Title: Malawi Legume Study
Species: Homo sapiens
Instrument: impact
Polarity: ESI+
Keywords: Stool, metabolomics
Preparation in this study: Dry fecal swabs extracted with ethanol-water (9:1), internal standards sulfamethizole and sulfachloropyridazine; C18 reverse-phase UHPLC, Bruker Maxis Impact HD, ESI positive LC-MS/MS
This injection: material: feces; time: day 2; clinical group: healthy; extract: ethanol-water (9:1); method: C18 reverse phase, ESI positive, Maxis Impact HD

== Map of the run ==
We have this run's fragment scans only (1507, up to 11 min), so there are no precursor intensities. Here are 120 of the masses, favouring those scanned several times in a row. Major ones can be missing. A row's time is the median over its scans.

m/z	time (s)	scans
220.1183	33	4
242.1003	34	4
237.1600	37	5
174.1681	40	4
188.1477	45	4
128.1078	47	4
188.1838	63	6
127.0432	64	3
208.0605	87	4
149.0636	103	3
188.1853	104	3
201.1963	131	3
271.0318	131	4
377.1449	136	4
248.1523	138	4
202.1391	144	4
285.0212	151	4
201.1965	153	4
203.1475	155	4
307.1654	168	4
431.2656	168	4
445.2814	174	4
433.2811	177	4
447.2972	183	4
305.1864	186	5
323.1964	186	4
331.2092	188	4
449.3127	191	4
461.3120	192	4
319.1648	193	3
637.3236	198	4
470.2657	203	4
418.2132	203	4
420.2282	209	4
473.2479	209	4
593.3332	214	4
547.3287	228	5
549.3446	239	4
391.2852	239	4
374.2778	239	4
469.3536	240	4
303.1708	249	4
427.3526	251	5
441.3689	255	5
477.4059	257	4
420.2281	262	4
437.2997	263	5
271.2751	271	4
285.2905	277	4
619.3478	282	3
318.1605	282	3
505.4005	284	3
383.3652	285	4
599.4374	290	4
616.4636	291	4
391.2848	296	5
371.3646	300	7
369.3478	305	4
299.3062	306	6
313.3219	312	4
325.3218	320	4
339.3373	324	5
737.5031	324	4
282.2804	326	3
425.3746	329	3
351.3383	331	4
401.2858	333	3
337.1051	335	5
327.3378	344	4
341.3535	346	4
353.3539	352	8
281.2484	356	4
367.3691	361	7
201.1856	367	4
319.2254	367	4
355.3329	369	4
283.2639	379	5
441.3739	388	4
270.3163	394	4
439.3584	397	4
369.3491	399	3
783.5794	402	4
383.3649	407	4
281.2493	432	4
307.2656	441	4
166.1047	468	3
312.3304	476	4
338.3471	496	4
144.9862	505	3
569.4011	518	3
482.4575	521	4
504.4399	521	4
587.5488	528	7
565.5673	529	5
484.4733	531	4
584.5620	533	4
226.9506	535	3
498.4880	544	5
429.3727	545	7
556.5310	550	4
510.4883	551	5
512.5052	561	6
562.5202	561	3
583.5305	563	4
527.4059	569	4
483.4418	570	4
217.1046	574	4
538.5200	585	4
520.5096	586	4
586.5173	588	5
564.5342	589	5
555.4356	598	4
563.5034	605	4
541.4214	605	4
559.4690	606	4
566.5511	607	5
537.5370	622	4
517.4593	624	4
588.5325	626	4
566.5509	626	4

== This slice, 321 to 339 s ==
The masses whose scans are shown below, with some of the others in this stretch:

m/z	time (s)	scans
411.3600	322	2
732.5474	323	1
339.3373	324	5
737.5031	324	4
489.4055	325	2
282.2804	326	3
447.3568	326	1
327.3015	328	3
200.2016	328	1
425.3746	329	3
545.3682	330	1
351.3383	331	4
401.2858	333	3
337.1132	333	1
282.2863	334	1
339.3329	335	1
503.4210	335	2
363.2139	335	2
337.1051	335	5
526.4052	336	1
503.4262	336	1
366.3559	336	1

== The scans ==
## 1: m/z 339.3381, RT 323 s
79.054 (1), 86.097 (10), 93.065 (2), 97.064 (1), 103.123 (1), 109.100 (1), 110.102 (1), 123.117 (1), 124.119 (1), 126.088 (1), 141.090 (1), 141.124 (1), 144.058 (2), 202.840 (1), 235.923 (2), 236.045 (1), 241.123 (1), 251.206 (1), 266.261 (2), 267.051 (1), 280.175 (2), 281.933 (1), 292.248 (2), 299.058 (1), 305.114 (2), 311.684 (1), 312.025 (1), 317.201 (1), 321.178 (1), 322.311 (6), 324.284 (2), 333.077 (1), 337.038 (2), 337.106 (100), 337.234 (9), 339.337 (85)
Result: Tentative composition C21H43N2O+.

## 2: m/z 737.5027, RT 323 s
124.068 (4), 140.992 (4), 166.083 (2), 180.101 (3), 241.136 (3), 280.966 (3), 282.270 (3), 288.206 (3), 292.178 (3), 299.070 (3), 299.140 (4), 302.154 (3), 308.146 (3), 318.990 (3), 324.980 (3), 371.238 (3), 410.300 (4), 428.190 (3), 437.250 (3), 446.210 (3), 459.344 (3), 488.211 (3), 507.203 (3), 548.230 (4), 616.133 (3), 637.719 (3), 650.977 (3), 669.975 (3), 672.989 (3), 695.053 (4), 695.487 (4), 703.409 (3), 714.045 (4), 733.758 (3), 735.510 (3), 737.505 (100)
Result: Tentative composition C36H74NaO13+. Another ion of the same compound would help confirm this.

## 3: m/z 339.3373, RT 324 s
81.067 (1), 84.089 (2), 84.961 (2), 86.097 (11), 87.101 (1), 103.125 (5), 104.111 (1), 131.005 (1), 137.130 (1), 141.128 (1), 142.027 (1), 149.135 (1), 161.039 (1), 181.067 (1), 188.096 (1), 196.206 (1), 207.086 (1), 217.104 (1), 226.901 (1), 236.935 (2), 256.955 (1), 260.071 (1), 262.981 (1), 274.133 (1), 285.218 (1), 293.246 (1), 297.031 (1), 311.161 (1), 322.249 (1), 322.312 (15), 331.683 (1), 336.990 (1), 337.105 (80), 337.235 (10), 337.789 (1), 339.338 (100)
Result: Tentative composition C21H43N2O+.

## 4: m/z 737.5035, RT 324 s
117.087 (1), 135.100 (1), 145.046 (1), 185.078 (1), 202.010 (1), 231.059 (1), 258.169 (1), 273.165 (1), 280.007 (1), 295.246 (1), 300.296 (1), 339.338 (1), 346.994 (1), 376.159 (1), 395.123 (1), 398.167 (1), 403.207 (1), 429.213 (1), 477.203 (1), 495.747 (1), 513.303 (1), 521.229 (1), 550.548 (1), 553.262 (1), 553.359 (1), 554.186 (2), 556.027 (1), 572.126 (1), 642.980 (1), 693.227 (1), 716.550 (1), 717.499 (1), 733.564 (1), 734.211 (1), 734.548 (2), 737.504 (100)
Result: Ion formula C36H74NaO13+; adduct and structure open. Another ion of the same compound would help confirm this.

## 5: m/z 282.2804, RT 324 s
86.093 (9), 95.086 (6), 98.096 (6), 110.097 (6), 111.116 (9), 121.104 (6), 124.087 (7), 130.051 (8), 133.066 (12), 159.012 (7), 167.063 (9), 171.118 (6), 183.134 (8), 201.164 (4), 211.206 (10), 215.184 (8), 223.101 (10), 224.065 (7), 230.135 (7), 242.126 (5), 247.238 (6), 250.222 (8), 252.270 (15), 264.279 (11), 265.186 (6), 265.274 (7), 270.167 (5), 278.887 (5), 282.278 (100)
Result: Tentative composition C18H36NO+.

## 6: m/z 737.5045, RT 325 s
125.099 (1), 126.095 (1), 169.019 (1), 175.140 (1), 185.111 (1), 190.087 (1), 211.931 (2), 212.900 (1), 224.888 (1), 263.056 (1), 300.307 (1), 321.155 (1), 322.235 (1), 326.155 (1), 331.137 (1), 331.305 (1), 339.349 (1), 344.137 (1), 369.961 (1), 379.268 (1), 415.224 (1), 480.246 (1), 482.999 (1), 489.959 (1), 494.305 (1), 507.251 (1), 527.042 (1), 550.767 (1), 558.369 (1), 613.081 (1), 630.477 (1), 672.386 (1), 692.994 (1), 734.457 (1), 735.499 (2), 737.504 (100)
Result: Ion formula C36H74NaO13+; adduct and structure open. Another ion of the same compound would help confirm this.

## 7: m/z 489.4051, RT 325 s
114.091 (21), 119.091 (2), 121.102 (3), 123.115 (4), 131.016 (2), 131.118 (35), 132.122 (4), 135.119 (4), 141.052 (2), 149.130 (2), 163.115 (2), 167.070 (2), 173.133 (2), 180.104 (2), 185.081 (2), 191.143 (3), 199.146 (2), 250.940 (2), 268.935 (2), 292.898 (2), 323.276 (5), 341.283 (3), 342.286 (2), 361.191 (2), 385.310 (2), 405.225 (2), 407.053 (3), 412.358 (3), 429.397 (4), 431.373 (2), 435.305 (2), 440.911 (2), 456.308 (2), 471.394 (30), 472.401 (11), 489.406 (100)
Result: C30H53N2O3+; most likely C30H52N2O3 as [M+H]+. No structure assigned. (p = 0.82). Class: Steroids and steroid derivatives.
Candidates for C30H52N2O3 [M+H]+, with the chance of each:
- CC(=O)NCCCCNC(=O)CCC(C)C1CCC2C3CCC4CC(O)CCC4(C)C3CCC12C (in silico) (0.13)
- CC(=O)OC1CCC2(C)C(CCC3C2CCC2(C)C(C(C)CCC(=O)NCCCCN)CCC32)C1 (0.08)
- other (0.79)
Assigned peaks:
- 489.406 = precursor
- 472.401 = C30H52N2O2+•
- 471.394 = C30H51N2O2+
- 429.397 = C29H51NO+•
- 412.358 = C28H46NO+
- 385.310 = C26H41O2+
- 341.283 = C24H37O+
- 191.143 = C13H19O+
- 173.133 = C13H17+
- 167.070 = C9H11O3+
- 149.130 = C6H17N2O2+
- 131.118 = C6H15N2O+
- 121.102 = C9H13+
- 114.091 = C6H12NO+

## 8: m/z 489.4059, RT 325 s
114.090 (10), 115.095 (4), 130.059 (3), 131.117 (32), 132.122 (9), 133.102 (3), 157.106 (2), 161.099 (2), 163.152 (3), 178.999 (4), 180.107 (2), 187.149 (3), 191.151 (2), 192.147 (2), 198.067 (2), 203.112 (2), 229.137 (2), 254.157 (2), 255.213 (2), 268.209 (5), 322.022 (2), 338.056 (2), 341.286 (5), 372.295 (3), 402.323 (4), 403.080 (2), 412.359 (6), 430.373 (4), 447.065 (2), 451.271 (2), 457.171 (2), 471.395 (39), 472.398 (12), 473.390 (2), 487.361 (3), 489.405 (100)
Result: C30H53N2O3+; most likely C30H52N2O3 as [M+H]+. No structure assigned. (p = 0.79). Class: Steroids and steroid derivatives.
Candidates for C30H52N2O3 [M+H]+, with the chance of each:
- CC(=O)NCCCCNC(=O)CCC(C)C1CCC2C3CCC4CC(O)CCC4(C)C3CCC12C (in silico) (0.13)
- CC(CCC(=O)N1CCN(CCO)CC1)C1CCC2C3CCC4CC(O)CCC4(C)C3CCC12C (0.06)
- other (0.81)
Assigned peaks:
- 489.405 = precursor
- 471.395 = C30H51N2O2+
- 412.359 = C28H46NO+
- 402.323 = C25H42N2O2+•
- 341.286 = C24H37O+
- 187.149 = C14H19+
- 133.102 = C10H13+
- 131.117 = C6H15N2O+

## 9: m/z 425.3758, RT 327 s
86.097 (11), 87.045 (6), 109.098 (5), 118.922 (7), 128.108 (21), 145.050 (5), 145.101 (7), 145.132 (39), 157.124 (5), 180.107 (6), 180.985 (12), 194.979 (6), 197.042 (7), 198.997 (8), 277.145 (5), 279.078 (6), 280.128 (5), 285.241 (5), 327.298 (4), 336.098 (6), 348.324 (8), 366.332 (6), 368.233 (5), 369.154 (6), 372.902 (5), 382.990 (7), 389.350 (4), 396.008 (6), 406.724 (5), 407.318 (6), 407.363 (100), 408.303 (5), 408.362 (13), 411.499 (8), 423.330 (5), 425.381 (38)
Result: Tentative composition C25H49N2O3+. (p = 0.75).
Assigned peaks:
- 407.363 = C25H47N2O2+
- 285.241 = C17H33O3+
- 145.101 = C11H13+
- 128.108 = C7H14NO+
- 87.045 = C4H7O2+
- 86.097 = C5H12N+

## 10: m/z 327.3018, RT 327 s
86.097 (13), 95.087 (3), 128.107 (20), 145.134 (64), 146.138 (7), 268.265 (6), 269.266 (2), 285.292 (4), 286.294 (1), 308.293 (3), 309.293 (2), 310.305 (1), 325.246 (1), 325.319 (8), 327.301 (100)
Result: C19H39N2O2+; most likely C19H38N2O2 as [M+H]+. No structure assigned. (p = 0.98). Class: Carboximidic acids and derivatives.
Candidates for C19H38N2O2 [M+H]+, with the chance of each:
- CCCCCCCCCCCC(=O)NCCCCCNC(C)=O (in silico) (0.21)
- other (0.79)
Assigned peaks:
- 327.301 = precursor
- 285.292 = C17H37N2O+
- 268.265 = C17H34NO+
- 145.134 = C7H17N2O+
- 128.107 = C7H14NO+
- 86.097 = C5H12N+

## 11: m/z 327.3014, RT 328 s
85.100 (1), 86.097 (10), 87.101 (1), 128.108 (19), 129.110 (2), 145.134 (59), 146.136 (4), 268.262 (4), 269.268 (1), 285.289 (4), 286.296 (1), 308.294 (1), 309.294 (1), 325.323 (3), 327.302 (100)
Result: C19H39N2O2+; most likely C19H38N2O2 as [M+H]+. No structure assigned. (p = 0.99). Class: Carboximidic acids and derivatives.
Candidates for C19H38N2O2 [M+H]+, with the chance of each:
- CCCCCCCCCCCC(=O)NCCCCCNC(C)=O (in silico) (0.21)
- other (0.79)
Assigned peaks:
- 327.302 = precursor
- 285.289 = C17H37N2O+
- 145.134 = C7H17N2O+
- 128.108 = C7H14NO+
- 86.097 = C5H12N+

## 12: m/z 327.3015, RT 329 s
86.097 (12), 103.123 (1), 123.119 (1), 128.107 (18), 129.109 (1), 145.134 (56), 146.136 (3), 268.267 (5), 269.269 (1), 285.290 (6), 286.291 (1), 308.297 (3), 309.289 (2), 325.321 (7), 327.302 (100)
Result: C19H39N2O2+; most likely C19H38N2O2 as [M+H]+. No structure assigned. (p = 0.98). Class: Carboximidic acids and derivatives.
Candidates for C19H38N2O2 [M+H]+, with the chance of each:
- CCCCCCCCCCCC(=O)NCCCCCNC(C)=O (in silico) (0.21)
- other (0.79)
Assigned peaks:
- 327.302 = precursor
- 285.290 = C17H37N2O+
- 145.134 = C7H17N2O+
- 128.107 = C7H14NO+
- 86.097 = C5H12N+

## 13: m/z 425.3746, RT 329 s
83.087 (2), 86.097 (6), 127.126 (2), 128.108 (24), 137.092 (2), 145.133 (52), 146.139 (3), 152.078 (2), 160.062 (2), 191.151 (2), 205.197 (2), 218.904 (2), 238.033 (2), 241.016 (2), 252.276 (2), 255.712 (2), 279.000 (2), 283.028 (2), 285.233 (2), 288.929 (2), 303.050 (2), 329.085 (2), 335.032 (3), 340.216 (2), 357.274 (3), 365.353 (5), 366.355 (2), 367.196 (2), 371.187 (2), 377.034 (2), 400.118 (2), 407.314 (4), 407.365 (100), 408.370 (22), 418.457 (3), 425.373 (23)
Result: C25H49N2O3+; most likely C25H48N2O3 as [M+H]+. No structure assigned. (p = 0.94).
Assigned peaks:
- 425.373 = precursor
- 407.365 = C25H47N2O2+
- 365.353 = C23H45N2O+
- 145.133 = C7H17N2O+
- 128.108 = C7H14NO+
- 86.097 = C5H12N+

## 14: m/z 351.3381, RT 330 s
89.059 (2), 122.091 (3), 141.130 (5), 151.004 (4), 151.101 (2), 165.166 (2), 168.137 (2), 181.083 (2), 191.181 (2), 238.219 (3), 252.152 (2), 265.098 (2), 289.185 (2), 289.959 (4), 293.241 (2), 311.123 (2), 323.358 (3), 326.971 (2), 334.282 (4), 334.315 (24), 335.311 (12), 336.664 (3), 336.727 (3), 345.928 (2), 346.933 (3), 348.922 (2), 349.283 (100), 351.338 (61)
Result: Tentative composition C22H43N2O+. This scan alone may not settle the call.

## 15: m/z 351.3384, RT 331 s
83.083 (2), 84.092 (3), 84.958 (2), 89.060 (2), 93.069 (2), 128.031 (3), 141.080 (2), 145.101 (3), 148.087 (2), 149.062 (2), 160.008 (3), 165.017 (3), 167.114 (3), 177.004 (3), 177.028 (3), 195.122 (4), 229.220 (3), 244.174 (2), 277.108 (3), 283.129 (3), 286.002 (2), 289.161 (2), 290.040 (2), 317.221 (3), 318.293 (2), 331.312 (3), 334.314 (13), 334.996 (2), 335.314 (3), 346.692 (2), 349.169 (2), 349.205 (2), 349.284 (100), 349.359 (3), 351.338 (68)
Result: Tentative composition C22H43N2O+. This scan alone may not settle the call.

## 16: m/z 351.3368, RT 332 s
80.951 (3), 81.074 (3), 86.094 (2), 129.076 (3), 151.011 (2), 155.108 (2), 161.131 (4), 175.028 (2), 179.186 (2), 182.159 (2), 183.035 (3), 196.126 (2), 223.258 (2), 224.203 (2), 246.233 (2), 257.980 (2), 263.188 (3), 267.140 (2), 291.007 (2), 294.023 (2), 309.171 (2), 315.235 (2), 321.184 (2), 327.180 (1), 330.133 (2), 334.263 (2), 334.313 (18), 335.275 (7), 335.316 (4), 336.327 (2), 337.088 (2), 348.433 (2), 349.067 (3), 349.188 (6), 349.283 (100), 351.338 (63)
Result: Tentative composition C22H43N2O+. This scan alone may not settle the call.

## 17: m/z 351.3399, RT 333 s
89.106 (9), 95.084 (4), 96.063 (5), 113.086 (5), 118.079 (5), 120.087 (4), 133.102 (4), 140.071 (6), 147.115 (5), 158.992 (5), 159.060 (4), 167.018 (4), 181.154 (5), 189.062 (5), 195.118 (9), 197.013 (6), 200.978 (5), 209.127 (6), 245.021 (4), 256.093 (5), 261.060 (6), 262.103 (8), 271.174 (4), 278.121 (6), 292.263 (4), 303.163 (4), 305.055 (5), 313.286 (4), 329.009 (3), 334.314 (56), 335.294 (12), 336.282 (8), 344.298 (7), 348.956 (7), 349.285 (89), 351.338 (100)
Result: Tentative composition C22H43N2O+. This scan alone may not settle the call.

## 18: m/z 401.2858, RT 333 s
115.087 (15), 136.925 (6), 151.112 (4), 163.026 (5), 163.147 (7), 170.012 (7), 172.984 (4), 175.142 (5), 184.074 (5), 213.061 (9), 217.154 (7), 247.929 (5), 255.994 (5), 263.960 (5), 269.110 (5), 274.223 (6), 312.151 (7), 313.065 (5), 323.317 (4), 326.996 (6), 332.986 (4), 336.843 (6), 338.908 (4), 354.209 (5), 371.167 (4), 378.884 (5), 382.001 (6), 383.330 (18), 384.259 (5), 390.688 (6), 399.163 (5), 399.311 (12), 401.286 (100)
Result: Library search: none. Formula: undetermined. Precursor loses NH3 to 384.259. Low-mass fragments fit 115.087 C5H11N2O+.

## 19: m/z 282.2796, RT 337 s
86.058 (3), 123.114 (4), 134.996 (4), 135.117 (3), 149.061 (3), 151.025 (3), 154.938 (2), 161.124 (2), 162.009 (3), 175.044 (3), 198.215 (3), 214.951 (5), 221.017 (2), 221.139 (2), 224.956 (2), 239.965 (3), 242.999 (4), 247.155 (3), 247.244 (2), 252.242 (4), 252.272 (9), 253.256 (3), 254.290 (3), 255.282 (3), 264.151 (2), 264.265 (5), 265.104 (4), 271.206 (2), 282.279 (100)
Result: Tentative composition C18H36NO+.

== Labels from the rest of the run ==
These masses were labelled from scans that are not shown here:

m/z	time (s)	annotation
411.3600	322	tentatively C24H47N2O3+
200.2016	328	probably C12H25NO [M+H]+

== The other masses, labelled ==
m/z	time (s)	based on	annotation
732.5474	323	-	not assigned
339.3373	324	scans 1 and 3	tentatively C21H43N2O+
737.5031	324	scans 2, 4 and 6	tentatively C36H74NaO13+
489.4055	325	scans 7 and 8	probably C30H52N2O3 [M+H]+
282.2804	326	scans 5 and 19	tentatively C18H36NO+
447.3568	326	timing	probably [M+Na]+ of the molecule that gives 425.3746 (C25H48N2O3)
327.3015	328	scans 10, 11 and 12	probably C19H38N2O2 [M+H]+
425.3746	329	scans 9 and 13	probably C25H48N2O3 [M+H]+
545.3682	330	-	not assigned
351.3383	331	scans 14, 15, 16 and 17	tentatively C22H43N2O+
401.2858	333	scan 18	not assigned
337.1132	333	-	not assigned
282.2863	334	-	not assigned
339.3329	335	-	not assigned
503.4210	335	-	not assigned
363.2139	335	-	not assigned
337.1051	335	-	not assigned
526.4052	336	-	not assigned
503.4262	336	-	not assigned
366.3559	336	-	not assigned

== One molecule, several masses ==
- At 329 s, 2 masses probably come from one molecule, C25H48N2O3: 425.3746 [M+H]+ and 447.3568 [M+Na]+.